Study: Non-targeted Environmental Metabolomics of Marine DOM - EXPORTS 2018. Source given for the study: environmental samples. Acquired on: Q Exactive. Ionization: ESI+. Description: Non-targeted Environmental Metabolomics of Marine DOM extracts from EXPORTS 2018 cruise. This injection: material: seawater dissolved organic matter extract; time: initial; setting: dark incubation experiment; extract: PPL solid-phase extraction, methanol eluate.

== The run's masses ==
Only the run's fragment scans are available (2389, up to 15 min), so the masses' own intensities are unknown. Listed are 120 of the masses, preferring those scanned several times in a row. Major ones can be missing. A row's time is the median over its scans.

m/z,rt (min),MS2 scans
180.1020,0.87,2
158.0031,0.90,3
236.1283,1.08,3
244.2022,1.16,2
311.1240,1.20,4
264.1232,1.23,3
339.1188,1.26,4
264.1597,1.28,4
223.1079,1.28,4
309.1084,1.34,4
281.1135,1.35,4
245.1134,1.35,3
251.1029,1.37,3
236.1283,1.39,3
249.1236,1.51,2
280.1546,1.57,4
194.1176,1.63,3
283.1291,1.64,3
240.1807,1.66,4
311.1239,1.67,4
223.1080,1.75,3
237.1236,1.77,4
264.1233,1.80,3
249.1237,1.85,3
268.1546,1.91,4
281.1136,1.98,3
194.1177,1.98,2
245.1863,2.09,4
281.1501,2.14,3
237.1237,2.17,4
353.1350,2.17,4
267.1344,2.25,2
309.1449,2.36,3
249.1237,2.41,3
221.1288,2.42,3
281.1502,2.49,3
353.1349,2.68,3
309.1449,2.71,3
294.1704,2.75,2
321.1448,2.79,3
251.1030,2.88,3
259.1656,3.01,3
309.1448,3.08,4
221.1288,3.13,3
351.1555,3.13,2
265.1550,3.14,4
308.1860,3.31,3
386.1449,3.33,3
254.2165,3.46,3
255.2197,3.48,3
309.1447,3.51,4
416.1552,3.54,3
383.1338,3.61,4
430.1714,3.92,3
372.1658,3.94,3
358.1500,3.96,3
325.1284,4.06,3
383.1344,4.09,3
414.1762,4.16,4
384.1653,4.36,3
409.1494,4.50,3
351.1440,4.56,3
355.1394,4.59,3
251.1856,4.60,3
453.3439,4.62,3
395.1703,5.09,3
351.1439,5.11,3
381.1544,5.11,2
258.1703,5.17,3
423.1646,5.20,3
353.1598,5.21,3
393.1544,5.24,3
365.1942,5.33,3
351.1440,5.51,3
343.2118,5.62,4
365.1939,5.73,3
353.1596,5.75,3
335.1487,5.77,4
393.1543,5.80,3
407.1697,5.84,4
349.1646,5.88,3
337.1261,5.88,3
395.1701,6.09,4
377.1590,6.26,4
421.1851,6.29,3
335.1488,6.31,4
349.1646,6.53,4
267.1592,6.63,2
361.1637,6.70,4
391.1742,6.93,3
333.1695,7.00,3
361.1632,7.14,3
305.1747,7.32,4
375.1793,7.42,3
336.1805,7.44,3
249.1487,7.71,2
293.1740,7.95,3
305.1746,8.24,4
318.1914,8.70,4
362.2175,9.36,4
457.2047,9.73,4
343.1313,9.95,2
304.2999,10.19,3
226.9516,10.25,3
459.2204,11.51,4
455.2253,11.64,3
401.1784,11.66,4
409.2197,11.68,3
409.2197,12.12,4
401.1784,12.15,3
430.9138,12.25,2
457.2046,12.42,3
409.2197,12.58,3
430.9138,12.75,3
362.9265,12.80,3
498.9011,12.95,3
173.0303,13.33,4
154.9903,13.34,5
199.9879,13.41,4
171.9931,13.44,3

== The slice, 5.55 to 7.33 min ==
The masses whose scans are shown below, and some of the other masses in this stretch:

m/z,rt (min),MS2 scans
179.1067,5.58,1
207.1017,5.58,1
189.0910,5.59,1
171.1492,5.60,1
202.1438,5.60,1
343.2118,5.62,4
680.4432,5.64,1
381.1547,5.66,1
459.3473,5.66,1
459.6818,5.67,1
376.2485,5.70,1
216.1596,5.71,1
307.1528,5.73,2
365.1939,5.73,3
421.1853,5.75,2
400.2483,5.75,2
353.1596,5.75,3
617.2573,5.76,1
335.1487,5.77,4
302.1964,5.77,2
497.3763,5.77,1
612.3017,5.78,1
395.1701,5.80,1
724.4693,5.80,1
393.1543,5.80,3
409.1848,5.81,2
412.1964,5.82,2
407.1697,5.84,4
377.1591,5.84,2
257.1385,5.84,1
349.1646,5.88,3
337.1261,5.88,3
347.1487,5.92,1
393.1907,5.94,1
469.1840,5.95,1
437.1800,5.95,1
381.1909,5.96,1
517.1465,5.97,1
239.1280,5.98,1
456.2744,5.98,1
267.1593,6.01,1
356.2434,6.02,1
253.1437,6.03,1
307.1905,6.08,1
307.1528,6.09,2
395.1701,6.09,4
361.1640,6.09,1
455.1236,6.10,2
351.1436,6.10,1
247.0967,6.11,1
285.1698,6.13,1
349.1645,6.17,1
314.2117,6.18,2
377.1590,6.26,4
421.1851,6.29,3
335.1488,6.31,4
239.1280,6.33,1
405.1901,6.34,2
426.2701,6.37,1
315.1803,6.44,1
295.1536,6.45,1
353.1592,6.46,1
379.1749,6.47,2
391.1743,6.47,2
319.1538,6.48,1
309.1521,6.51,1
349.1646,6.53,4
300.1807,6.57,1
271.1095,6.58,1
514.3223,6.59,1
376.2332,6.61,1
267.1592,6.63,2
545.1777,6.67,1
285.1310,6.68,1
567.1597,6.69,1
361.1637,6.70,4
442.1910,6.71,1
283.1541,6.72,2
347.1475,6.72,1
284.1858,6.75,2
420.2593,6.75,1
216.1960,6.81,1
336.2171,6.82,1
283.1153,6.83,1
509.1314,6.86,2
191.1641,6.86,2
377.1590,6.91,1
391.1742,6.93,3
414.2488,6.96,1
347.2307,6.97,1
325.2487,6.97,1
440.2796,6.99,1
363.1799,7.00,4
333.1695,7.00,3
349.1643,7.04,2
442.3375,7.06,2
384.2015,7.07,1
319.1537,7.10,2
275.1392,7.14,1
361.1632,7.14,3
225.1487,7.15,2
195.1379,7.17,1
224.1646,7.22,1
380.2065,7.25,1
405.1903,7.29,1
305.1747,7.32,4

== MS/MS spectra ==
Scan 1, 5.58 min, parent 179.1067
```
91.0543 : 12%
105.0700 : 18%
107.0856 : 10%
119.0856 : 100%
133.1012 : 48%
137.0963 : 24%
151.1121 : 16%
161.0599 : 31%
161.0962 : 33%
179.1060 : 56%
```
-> Ion formula C11H15O2+; adduct and structure open.
Peak formulas, by exact mass:
- 179.1060 = precursor
- 161.0962 = C11H13O+ (H2O lost)
- 151.1121 = C10H15O+ (CO lost)
- 137.0963 = C9H13O+ (C2H2O lost)
- 133.1012 = C10H13+ (CH2O2 lost)
- 119.0856 = C9H11+ (C2H4O2 lost)
- 107.0856 = C8H11+ (C3H4O2 lost)
- 105.0700 = C8H9+ (C3H6O2 lost)
- 91.0543 = C7H7+ (C4H8O2 lost)

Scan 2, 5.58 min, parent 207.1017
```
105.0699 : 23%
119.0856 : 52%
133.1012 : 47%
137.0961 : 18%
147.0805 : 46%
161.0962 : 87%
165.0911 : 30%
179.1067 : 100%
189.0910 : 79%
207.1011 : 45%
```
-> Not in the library, but it fragments like Terrecyclic Acid (C=C1C(=O)CC2C3CCC(C(=O)O)C12CC3(C)C) offset by -42.0470 = -C3H6. Ion C12H15O3+, neutral C12H14O3. Treat the relationship as a lead only.
Peak formulas, by exact mass:
- 207.1011 = precursor
- 189.0910 = C12H13O2+ (H2O lost)
- 179.1067 = C11H15O2+ (CO lost)
- 165.0911 = C10H13O2+ (C2H2O lost)
- 161.0962 = C11H13O+ (CH2O2 lost)
- 147.0805 = C10H11O+ (C2H4O2 lost)
- 133.1012 = C10H13+ (C2H2O3 lost)
- 119.0856 = C9H11+ (C3H4O3 lost)
- 105.0699 = C8H9+

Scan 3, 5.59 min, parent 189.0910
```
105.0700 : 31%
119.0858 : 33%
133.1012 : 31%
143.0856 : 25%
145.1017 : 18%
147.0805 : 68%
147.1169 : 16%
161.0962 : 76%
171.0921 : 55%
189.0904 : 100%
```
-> Ion formula C12H13O2+; adduct and structure open.
Peak formulas, by exact mass:
- 189.0904 = precursor
- 161.0962 = C11H13O+ (CO lost)
- 147.0805 = C10H11O+ (C2H2O lost)
- 145.1017 = C11H13+ (CO2 lost)
- 143.0856 = C11H11+ (CH2O2 lost)
- 133.1012 = C10H13+ (C2O2 lost)
- 119.0858 = C9H11+ (C3H2O2 lost)
- 105.0700 = C8H9+ (C4H4O2 lost)

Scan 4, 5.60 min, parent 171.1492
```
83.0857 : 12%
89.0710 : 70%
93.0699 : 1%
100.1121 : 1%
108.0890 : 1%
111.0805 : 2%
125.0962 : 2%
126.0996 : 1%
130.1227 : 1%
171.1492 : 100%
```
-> Likely formula C9H18N2O ([M+H]+, ion C9H19N2O+).
Peak formulas, by exact mass:
- 171.1492 = precursor
- 89.0710 = C3H9N2O+ (C6H10 lost)
- 83.0857 = C6H11+ (C3H8N2O lost)
Possible structures for C9H18N2O [M+H]+ (probability):
- 2-amino-N-cyclohexylpropanamide, CC(N)C(=O)NC1CCCCC1: 0.08
- 2-(methylamino)-N-(1-methylcyclopentyl)acetamide, CNCC(=O)NC1(C)CCCC1: 0.04
- 1-Cyclohexyl-3-ethylurea, CCNC(=O)NC1CCCCC1: 0.04
- none of these: 0.84

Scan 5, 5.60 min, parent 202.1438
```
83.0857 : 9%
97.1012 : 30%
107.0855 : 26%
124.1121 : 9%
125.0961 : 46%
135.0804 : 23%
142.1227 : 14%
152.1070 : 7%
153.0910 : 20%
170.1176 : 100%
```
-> Ion formula C10H20NO3+; adduct and structure open.
Peak formulas, by exact mass:
- 170.1176 = C9H16NO2+ (CH4O lost)
- 153.0910 = C9H13O2+
- 152.1070 = C9H14NO+
- 142.1227 = C8H16NO+ (C2H4O2 lost)
- 135.0804 = C9H11O+
- 125.0961 = C8H13O+ (C2H7NO2 lost)
- 124.1121 = C8H14N+ (C2H6O3 lost)
- 107.0855 = C8H11+
- 97.1012 = C7H13+
- 83.0857 = C6H11+

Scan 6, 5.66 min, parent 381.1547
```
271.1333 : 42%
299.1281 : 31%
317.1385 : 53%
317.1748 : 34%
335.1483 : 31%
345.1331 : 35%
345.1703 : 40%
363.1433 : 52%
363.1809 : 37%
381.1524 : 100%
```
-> Likely formula C19H24O8 ([M+H]+, ion C19H25O8+).
Peak formulas, by exact mass:
- 381.1524 = precursor
- 363.1433 = C19H23O7+ (H2O lost)
- 345.1331 = C19H21O6+ (2 H2O lost)
- 335.1483 = C18H23O6+ (CH2O2 lost)
- 317.1385 = C18H21O5+ (CH2O2 + H2O lost)
- 299.1281 = C18H19O4+
- 271.1333 = C17H19O3+

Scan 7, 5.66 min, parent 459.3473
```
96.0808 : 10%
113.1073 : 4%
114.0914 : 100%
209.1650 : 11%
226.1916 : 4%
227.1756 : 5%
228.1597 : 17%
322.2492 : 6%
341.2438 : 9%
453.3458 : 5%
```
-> Fragments with one fitting formula: 114.0914 C6H12NO+, 96.0808 C6H10N+.

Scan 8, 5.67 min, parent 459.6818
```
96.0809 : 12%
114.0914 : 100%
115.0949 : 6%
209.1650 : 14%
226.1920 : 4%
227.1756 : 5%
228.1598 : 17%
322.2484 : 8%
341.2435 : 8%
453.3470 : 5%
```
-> Fragments with one fitting formula: 114.0914 C6H12NO+, 96.0809 C6H10N+.

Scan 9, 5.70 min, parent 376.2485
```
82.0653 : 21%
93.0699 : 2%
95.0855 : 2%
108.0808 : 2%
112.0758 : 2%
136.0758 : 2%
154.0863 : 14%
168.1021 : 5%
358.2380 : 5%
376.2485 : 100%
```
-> Ion formula C22H34NO4+; adduct and structure open.
Peak formulas, by exact mass:
- 376.2485 = precursor
- 358.2380 = C22H32NO3+ (H2O lost)
- 168.1021 = C9H14NO2+
- 154.0863 = C8H12NO2+
- 136.0758 = C8H10NO+
- 112.0758 = C6H10NO+
- 108.0808 = C7H10N+
- 95.0855 = C7H11+
- 93.0699 = C7H9+
- 82.0653 = C5H8N+

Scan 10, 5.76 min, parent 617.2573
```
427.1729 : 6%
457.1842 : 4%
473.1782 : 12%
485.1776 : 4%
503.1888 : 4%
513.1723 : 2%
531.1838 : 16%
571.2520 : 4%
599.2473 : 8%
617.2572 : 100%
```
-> Likely formula C30H42O12 ([M+Na]+, ion C30H42NaO12+).
Peak formulas, by exact mass:
- 617.2572 = precursor
- 599.2473 = C30H40NaO11+ (H2O lost)
- 571.2520 = C29H40NaO10+ (CH2O2 lost)
- 531.1838 = C25H32NaO11+ (C5H10O lost)
- 513.1723 = C25H30NaO10+
- 503.1888 = C24H32NaO10+
- 485.1776 = C24H30NaO9+
- 473.1782 = C23H30NaO9+
- 457.1842 = C23H30NaO8+
- 427.1729 = C22H28NaO7+

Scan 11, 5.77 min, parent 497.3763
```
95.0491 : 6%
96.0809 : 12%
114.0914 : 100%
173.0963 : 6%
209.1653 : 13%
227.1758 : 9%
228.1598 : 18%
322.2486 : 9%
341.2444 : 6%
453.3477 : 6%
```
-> Fragments with one fitting formula: 114.0914 C6H12NO+, 96.0809 C6H10N+, 95.0491 C6H7O+.

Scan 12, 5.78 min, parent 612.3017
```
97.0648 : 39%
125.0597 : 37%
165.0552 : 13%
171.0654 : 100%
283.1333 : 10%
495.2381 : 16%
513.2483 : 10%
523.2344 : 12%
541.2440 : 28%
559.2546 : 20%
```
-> Elutes with scan 10, and the two masses fit one molecule, C30H42O12, as [M+Na]+ there and [M+NH4]+ here. So this ion is probably C30H46NO12+.
Peak formulas, by exact mass:
- 559.2546 = C30H39O10+ (2 H2O + NH3 lost)
- 541.2440 = C30H37O9+
- 523.2344 = C30H35O8+
- 513.2483 = C29H37O8+
- 495.2381 = C29H35O7+
- 283.1333 = C18H19O3+
- 171.0654 = C8H11O4+
- 165.0552 = C9H9O3+
- 125.0597 = C7H9O2+
- 97.0648 = C6H9O+

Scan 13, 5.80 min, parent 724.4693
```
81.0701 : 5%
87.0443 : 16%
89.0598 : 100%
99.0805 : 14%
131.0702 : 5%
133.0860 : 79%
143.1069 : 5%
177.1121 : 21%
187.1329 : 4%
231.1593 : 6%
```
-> Ion formula probably C32H70NO16+.
Peak formulas, by exact mass:
- 231.1593 = C12H23O4+
- 187.1329 = C10H19O3+
- 177.1121 = C8H17O4+
- 143.1069 = C8H15O2+
- 133.0860 = C6H13O3+
- 131.0702 = C6H11O3+
- 99.0805 = C6H11O+
- 89.0598 = C4H9O2+
- 87.0443 = C4H7O2+
- 81.0701 = C6H9+
Possible structures for C32H66O16 [M+NH4]+ (probability):
- OCCOCCOCCOCCOCCOCCOCCOCCCCOCCOCCOCCOCCOCCOCCOCCO (in silico): 0.11
- CCOCCOCCOCCOCCOCCOCCOCCOCCOCCOCCOCCOCCOCCOCCOCCO: 0.04
- none of these: 0.85

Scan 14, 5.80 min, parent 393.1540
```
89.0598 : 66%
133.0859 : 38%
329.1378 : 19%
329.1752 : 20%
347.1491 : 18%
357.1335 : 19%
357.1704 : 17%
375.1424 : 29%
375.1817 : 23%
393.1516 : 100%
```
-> Neutral losses: H2O to 375.1424, 2 H2O to 357.1335, CH2O2 to 347.1491, CH2O2 + H2O to 329.1378. Fragments with one fitting formula: 133.0859 C6H13O3+, 89.0598 C4H9O2+.

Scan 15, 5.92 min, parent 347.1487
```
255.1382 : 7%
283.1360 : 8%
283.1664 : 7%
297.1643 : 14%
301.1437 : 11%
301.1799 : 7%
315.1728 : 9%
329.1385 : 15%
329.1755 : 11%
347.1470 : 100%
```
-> Neutral losses: H2O to 329.1385, CH2O2 to 301.1437.

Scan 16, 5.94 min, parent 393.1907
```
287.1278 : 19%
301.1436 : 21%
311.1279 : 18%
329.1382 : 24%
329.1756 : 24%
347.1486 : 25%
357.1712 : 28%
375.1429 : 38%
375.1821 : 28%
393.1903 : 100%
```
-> Likely formula C21H28O7 ([M+H]+, ion C21H29O7+).
Peak formulas, by exact mass:
- 393.1903 = precursor
- 347.1486 = C19H23O6+ (C2H6O lost)
- 329.1756 = C20H25O4+ (CH2O2 + H2O lost)
- 329.1382 = C19H21O5+
- 311.1279 = C19H19O4+
- 301.1436 = C18H21O4+ (C3H8O3 lost)
- 287.1278 = C17H19O4+
Possible structures for C21H28O7 [M+H]+ (probability):
- Picrasin G, COC1=C(C)C2(O)CC(=O)OC3CC4C(C)CC(O)C(=O)C4(C)C(C1=O)C32C: 0.08
- CC1=CC(=O)C(O)C2(C)C1CC1OC(=O)C(O)C3C4(C)OCC13C2C(O)C4C: 0.04
- CC1=CC(=O)C(O)C2(C)C1CC1OC(=O)C(C)C3C(C)C(O)C4(O)OCC13C42: 0.04
- none of these: 0.84

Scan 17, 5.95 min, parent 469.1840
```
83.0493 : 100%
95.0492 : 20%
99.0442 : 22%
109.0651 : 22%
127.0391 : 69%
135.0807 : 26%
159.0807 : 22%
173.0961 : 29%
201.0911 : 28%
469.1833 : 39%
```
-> Fragments with one fitting formula: 135.0807 C9H11O+, 127.0391 C6H7O3+, 109.0651 C7H9O+, 99.0442 C5H7O2+, 95.0492 C6H7O+, 83.0493 C5H7O+.

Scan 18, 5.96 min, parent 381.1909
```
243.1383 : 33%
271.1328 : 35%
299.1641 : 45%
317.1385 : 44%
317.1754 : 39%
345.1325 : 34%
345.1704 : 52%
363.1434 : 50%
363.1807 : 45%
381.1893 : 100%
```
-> Likely formula C20H28O7 ([M+H]+, ion C20H29O7+).
Peak formulas, by exact mass:
- 381.1893 = precursor
- 363.1807 = C20H27O6+ (H2O lost)
- 345.1704 = C20H25O5+ (2 H2O lost)
- 317.1754 = C19H25O4+ (CH2O2 + H2O lost)
- 317.1385 = C18H21O5+
- 299.1641 = C19H23O3+
- 271.1328 = C17H19O3+
- 243.1383 = C16H19O2+

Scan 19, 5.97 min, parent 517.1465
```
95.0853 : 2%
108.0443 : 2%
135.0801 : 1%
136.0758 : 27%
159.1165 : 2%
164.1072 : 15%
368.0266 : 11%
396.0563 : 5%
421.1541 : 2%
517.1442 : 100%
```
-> Likely formula C25H28N2O6S2 ([M+H]+, ion C25H29N2O6S2+).
Peak formulas, by exact mass:
- 517.1442 = precursor
- 396.0563 = C17H18NO6S2+
- 368.0266 = C15H14NO6S2+
- 164.1072 = C10H14NO+
- 159.1165 = C12H15+
- 136.0758 = C8H10NO+
- 135.0801 = C9H11O+
- 108.0443 = C6H6NO+
- 95.0853 = C7H11+

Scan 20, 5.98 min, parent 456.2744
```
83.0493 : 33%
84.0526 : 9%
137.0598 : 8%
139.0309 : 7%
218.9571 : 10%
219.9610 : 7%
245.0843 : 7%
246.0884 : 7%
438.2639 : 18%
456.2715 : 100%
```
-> Neutral losses: H2O to 438.2639. Fragments with one fitting formula: 137.0598 C8H9O2+, 83.0493 C5H7O+.

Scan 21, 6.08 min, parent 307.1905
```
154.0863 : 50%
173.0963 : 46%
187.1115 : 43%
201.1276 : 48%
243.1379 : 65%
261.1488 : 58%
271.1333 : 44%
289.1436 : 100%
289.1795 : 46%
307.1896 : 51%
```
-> Ion formula C18H27O4+; adduct and structure open.
Peak formulas, by exact mass:
- 307.1896 = precursor
- 289.1795 = C18H25O3+ (H2O lost)
- 261.1488 = C16H21O3+ (C2H6O lost)
- 243.1379 = C16H19O2+
- 201.1276 = C14H17O+
- 187.1115 = C13H15O+
- 173.0963 = C12H13O+

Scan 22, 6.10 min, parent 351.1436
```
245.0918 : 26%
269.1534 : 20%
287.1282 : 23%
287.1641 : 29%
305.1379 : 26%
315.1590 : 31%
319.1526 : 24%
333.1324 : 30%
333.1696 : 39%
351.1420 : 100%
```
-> Likely formula C18H22O7 ([M+H]+, ion C18H23O7+).
Peak formulas, by exact mass:
- 351.1420 = precursor
- 333.1324 = C18H21O6+ (H2O lost)
- 305.1379 = C17H21O5+ (CH2O2 lost)
- 287.1282 = C17H19O4+ (CH2O2 + H2O lost)

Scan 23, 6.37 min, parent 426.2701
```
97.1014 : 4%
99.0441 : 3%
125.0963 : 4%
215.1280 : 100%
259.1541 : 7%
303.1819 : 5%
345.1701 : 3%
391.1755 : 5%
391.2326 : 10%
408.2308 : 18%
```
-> Likely formula C19H36O9 ([M+NH4]+, ion C19H40NO9+).
Peak formulas, by exact mass:
- 391.2326 = C19H35O8+ (H2O + NH3 lost)
- 215.1280 = C11H19O4+
- 125.0963 = C8H13O+
Possible structures for C19H36O9 [M+NH4]+ (probability):
- O=C(O)CCCCCCCC(=O)OCCOCCOCCOCCOCCO (in silico): 0.16
- none of these: 0.84

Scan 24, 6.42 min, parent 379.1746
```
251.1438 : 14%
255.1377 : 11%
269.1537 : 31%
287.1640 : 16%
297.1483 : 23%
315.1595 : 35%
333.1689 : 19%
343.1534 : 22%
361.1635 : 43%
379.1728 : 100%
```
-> Neutral losses: H2O to 361.1635, 2 H2O to 343.1534, CH2O2 to 333.1689, CH2O2 + H2O to 315.1595.

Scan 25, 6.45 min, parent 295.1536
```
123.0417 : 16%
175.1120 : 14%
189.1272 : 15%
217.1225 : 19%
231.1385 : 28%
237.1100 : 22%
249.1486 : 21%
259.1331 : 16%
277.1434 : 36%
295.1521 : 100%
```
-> Neutral losses: H2O to 277.1434, 2 H2O to 259.1331, CH2O2 to 249.1486, CH2O2 + H2O to 231.1385.

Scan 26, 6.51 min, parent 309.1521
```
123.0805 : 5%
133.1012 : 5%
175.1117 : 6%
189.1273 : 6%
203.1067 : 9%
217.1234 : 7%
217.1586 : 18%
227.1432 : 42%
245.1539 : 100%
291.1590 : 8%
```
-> Candidate ion formulas, none certain: C17H25O3S+ 0.73. Assuming C17H25O3S+: assigned product ions: 245.1539 C16H21O2+, 227.1432 C16H19O+, 217.1586 C15H21O+, 203.1067 C13H15O2+, 189.1273 C13H17O+, 175.1117 C12H15O+, 133.1012 C10H13+.

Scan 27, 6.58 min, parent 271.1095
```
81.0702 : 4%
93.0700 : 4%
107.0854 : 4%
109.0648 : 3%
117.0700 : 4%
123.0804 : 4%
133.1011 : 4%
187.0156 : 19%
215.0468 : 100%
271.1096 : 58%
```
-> Likely formula C13H19O4P ([M+H]+, ion C13H20O4P+).
Peak formulas, by exact mass:
- 271.1096 = precursor
- 215.0468 = C9H12O4P+ (C4H8 lost)
- 187.0156 = C7H8O4P+ (C6H12 lost)
- 117.0700 = C9H9+
- 107.0854 = C8H11+

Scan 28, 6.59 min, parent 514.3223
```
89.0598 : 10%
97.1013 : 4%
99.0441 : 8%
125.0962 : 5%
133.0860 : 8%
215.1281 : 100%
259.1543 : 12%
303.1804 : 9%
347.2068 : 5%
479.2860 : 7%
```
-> Likely formula C23H44O11 ([M+NH4]+, ion C23H48NO11+).
Peak formulas, by exact mass:
- 479.2860 = C23H43O10+ (H2O + NH3 lost)
- 259.1543 = C13H23O5+
- 215.1281 = C11H19O4+
- 133.0860 = C6H13O3+
- 125.0962 = C8H13O+
- 99.0441 = C5H7O2+
- 97.1013 = C7H13+
- 89.0598 = C4H9O2+
Possible structures for C23H44O11 [M+NH4]+ (probability):
- O=C(O)CCCCCCCC(=O)OCCOCCOCCOCCOCCOCCOCCO (in silico): 0.15
- O=C(CCCCCCCC(=O)OCCOCCOCCOCCO)OCCOCCOCCO (in silico): 0.07
- none of these: 0.78

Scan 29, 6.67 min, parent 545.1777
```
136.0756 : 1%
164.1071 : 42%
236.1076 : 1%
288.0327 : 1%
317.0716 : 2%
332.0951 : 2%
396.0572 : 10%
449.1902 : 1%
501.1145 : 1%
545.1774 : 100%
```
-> Neutral formula C27H32N2O6S2 ([M+H]+); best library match Isosulfan blue inner salt, SMILES CCN(CC)c1ccc(C(=C2C=CC(=[N+](CC)CC)C=C2)c2cc(S(=O)(=O)O)ccc2S(=O)(=O)[O-])cc1.
Peak formulas, by exact mass:
- 545.1774 = precursor
- 396.0572 = C17H18NO6S2+
- 332.0951 = C17H18NO4S+
- 236.1076 = C16H14NO+
- 164.1071 = C10H14NO+
- 136.0756 = C8H10NO+

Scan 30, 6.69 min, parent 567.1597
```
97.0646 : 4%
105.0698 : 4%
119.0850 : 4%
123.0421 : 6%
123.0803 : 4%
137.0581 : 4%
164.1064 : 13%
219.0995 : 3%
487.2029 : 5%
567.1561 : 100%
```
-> Appears at about the same time as scan 29, and together they fit one molecule, C27H32N2O6S2, as [M+H]+ there and [M+Na]+ here. Without that clue: Neutral losses: SO3 to 487.2029. Fragments with one fitting formula: 105.0698 C8H9+, 97.0646 C6H9O+.

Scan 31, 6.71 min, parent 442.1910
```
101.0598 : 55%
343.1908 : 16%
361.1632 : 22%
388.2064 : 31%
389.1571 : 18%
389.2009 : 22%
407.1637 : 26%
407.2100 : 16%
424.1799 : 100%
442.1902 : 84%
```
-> Neutral losses: H2O to 424.1799. Fragments with one fitting formula: 101.0598 C5H9O2+.

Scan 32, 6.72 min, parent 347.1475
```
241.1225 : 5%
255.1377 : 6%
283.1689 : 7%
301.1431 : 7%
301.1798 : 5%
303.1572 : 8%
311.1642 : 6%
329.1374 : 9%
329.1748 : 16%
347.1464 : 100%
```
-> Neutral losses: H2O to 329.1374, CO2 to 303.1572, CH2O2 to 301.1431.

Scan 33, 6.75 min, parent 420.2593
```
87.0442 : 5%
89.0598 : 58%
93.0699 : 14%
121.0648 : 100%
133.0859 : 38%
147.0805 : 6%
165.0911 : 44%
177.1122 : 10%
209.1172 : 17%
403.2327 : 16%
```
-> [M+NH4]+ of C20H34O8, probably OCCOCCOCCOCCOCCOCCOCCOc1ccccc1. Class: Phenol ethers.
Peak formulas, by exact mass:
- 403.2327 = C20H35O8+ (NH3 lost)
- 209.1172 = C12H17O3+ (*CCOCCOCCOc1ccccc1)
- 177.1122 = C8H17O4+ (*CCOCCOCCOCCO)
- 165.0911 = C10H13O2+ (*CCOCCOc1ccccc1)
- 147.0805 = C10H11O+
- 133.0859 = C6H13O3+ (*CCOCCOCCO)
- 121.0648 = C8H9O+ (*CCOc1ccccc1)
- 93.0699 = C7H9+
- 89.0598 = C4H9O2+ (*CCOCCO)
- 87.0442 = C4H7O2+
Possible structures for C20H34O8 [M+NH4]+ (probability):
- OCCOCCOCCOCCOCCOCCOCCOc1ccccc1: 0.78
- none of these: 0.22

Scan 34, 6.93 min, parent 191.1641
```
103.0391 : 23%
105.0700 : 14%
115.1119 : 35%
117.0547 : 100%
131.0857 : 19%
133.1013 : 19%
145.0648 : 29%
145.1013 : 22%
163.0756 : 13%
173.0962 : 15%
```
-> Ion formula probably C10H23O3+. Much of the strong signal is not assigned to this ion.

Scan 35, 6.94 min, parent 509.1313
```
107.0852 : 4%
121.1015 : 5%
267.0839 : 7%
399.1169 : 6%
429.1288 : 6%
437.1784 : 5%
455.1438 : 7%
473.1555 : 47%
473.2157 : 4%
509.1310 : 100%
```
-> Neutral losses: HCl to 473.1555. Fragments with one fitting formula: 121.1015 C9H13+, 107.0852 C8H11+.

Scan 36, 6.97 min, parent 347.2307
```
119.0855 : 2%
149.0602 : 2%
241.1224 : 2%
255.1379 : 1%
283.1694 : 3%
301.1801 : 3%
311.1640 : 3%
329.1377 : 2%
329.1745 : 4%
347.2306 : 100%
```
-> Fragments with one fitting formula: 119.0855 C9H11+.

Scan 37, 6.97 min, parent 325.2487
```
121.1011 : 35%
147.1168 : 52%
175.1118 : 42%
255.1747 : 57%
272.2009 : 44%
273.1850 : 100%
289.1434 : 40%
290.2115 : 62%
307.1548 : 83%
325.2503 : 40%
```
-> Ion formula probably C18H33N2O3+. This ion alone may not settle the call.
Peak formulas, by exact mass:
- 325.2503 = precursor
- 290.2115 = C18H28NO2+ (H2O + NH3 lost)
- 272.2009 = C18H26NO+ (2 H2O + NH3 lost)
- 175.1118 = C12H15O+
- 147.1168 = C11H15+
- 121.1011 = C9H13+

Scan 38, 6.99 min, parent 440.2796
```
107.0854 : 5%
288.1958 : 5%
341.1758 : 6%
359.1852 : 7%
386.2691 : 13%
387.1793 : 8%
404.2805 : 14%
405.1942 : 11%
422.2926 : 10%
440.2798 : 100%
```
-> Ion formula probably C27H38NO4+.
Peak formulas, by exact mass:
- 440.2798 = precursor
- 386.2691 = C24H36NO3+ (C3H2O lost)
- 341.1758 = C21H25O4+ (C6H13N lost)
- 288.1958 = C18H26NO2+
- 107.0854 = C8H11+

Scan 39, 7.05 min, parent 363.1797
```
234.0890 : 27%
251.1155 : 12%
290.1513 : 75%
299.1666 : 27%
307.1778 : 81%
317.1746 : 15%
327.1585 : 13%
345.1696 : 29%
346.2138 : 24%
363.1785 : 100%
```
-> Ion formula probably C20H27O6+.
Peak formulas, by exact mass:
- 363.1785 = precursor
- 345.1696 = C20H25O5+ (H2O lost)
- 327.1585 = C20H23O4+ (2 H2O lost)
- 317.1746 = C19H25O4+ (CH2O2 lost)
- 290.1513 = C17H22O4+•
- 234.0890 = C13H14O4+•

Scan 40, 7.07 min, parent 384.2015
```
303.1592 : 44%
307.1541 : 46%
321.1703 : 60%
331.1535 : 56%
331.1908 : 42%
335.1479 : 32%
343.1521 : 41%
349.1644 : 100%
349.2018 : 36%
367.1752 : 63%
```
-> Likely formula C19H26O7 ([M+NH4]+, ion C19H30NO7+).
Peak formulas, by exact mass:
- 367.1752 = C19H27O7+ (NH3 lost)
- 349.1644 = C19H25O6+ (H2O + NH3 lost)
- 331.1535 = C19H23O5+ (2 H2O + NH3 lost)
- 321.1703 = C18H25O5+ (CH5NO2 lost)
- 307.1541 = C17H23O5+ (C2H7NO2 lost)
- 303.1592 = C18H23O4+

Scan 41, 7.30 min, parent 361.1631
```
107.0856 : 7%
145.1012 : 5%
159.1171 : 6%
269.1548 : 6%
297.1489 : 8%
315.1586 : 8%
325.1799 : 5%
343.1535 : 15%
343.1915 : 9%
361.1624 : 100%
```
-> Neutral losses: H2O to 343.1535, CH2O2 to 315.1586. Fragments with one fitting formula: 159.1171 C12H15+, 145.1012 C11H13+, 107.0856 C8H11+.

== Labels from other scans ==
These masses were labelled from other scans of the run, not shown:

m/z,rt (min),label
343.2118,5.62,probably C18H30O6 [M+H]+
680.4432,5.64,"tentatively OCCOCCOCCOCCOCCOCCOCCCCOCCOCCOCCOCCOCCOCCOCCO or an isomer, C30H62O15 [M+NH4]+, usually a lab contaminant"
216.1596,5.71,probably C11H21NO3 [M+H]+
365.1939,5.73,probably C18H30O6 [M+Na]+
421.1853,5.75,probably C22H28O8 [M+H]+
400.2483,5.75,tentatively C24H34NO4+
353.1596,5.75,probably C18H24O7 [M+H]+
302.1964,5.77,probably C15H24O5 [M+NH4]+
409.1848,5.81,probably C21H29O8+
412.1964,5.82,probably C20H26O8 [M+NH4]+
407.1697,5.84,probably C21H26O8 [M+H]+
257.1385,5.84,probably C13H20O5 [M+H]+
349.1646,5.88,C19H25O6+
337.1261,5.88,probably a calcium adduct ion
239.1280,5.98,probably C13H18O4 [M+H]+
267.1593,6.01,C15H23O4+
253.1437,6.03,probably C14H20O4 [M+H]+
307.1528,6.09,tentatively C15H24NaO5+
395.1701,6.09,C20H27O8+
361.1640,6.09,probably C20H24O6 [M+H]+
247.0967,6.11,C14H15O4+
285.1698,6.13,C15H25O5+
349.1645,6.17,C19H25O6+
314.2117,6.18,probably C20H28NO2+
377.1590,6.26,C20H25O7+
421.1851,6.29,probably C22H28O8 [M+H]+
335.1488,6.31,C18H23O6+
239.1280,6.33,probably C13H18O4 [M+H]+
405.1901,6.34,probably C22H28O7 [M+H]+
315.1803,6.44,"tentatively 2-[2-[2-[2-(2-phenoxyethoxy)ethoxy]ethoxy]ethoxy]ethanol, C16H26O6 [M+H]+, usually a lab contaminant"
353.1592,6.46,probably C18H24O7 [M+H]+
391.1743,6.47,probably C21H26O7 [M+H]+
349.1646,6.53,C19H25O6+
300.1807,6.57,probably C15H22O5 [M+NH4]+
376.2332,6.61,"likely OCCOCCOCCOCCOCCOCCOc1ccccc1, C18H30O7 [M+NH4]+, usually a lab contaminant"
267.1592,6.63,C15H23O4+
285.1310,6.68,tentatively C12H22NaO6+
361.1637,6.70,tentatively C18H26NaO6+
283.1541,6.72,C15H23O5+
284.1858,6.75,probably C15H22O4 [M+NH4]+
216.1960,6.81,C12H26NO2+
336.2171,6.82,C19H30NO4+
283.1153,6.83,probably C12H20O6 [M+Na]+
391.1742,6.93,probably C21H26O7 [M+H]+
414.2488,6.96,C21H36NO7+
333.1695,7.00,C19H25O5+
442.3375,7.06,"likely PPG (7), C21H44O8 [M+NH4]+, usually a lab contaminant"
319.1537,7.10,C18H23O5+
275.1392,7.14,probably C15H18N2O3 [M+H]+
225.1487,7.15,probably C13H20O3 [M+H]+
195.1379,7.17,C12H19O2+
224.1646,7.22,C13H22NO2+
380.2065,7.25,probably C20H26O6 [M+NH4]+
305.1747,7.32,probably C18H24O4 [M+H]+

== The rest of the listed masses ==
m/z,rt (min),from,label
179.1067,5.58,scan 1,C11H15O2+
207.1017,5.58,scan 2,C12H15O3+
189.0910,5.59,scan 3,C12H13O2+
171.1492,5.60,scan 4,probably C9H18N2O [M+H]+
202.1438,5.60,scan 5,C10H20NO3+
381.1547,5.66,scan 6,probably C19H24O8 [M+H]+
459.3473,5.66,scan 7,unlabelled
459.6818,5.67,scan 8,unlabelled
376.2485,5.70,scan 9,C22H34NO4+
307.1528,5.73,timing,probably [M+Na]+ of the molecule that gives 302.1964 (C15H24O5)
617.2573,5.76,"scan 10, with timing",probably [M+Na]+ of the molecule that gives 612.3017 (C30H42O12)
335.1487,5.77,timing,probably [M+H-H2O]+ of the molecule that gives 353.1596 (C18H24O7)
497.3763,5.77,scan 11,unlabelled
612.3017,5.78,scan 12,probably C30H42O12 [M+NH4]+
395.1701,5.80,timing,probably [M+H]+ of the molecule that gives 412.1964 (C20H26O8)
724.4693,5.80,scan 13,"tentatively C32H70NO16+, in a PEG-type series, so probably a contaminant"
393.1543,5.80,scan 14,unlabelled
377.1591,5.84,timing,probably [M+H-H2O]+ of the molecule that gives 412.1964 (C20H26O8)
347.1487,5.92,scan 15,unlabelled
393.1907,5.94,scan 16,probably C21H28O7 [M+H]+
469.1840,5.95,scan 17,unlabelled
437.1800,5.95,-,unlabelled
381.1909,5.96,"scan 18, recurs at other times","probably C20H28O7 [M+H]+ (perhaps background, or a peak's tail)"
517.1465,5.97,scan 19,probably C25H28N2O6S2 [M+H]+
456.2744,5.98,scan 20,unlabelled
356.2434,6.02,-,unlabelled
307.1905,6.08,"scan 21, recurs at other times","C18H27O4+ (perhaps background, or a peak's tail)"
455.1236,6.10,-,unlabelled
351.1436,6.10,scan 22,probably C18H22O7 [M+H]+
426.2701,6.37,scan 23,probably C19H36O9 [M+NH4]+
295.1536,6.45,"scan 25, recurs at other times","unlabelled (perhaps background, or a peak's tail)"
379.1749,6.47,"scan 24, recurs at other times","unlabelled (perhaps background, or a peak's tail)"
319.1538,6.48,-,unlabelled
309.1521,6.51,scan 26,unlabelled
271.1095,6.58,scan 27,probably C13H19O4P [M+H]+
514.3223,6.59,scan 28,probably C23H44O11 [M+NH4]+
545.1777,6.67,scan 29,"putatively Isosulfan blue inner salt, C27H32N2O6S2 [M+H]+, usually a lab contaminant"
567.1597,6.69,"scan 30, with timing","probably [M+Na]+ of the molecule that gives 545.1777 (putatively Isosulfan blue inner salt), usually a lab contaminant"
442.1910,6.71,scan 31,unlabelled
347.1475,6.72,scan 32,unlabelled
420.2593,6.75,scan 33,"likely OCCOCCOCCOCCOCCOCCOCCOc1ccccc1, C20H34O8 [M+NH4]+, usually a lab contaminant"
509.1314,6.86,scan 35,unlabelled
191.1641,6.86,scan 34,tentatively C10H23O3+ (the spectrum may be mixed)
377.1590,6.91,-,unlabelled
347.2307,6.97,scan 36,unlabelled
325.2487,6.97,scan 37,tentatively C18H33N2O3+
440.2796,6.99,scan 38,tentatively C27H38NO4+
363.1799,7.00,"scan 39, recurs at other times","tentatively C20H27O6+ (perhaps background, or a peak's tail)"
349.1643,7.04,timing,probably [M+H-H2O]+ of the molecule that gives 384.2015 (C19H26O7)
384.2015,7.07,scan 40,probably C19H26O7 [M+NH4]+
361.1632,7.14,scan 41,unlabelled
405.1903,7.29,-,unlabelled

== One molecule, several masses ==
- At 5.75 min, 2 masses probably come from one molecule, C18H24O7: 353.1596 [M+H]+ and 335.1487 [M+H-H2O]+.
- At 5.77 min, 2 masses probably come from one molecule, C15H24O5: 302.1964 [M+NH4]+ and 307.1528 [M+Na]+.
- At 5.78 min, 2 masses probably come from one molecule, C30H42O12: 612.3017 [M+NH4]+ and 617.2573 [M+Na]+.
- At 5.82 min, 3 masses probably come from one molecule, C20H26O8: 412.1964 [M+NH4]+, 395.1701 [M+H]+ and 377.1591 [M+H-H2O]+.
- At 6.67 min, 2 masses probably come from one molecule, putatively Isosulfan blue inner salt (C27H32N2O6S2), usually a lab contaminant: 545.1777 [M+H]+ and 567.1597 [M+Na]+.
- At 7.07 min, 2 masses probably come from one molecule, C19H26O7: 384.2015 [M+NH4]+ and 349.1643 [M+H-H2O]+.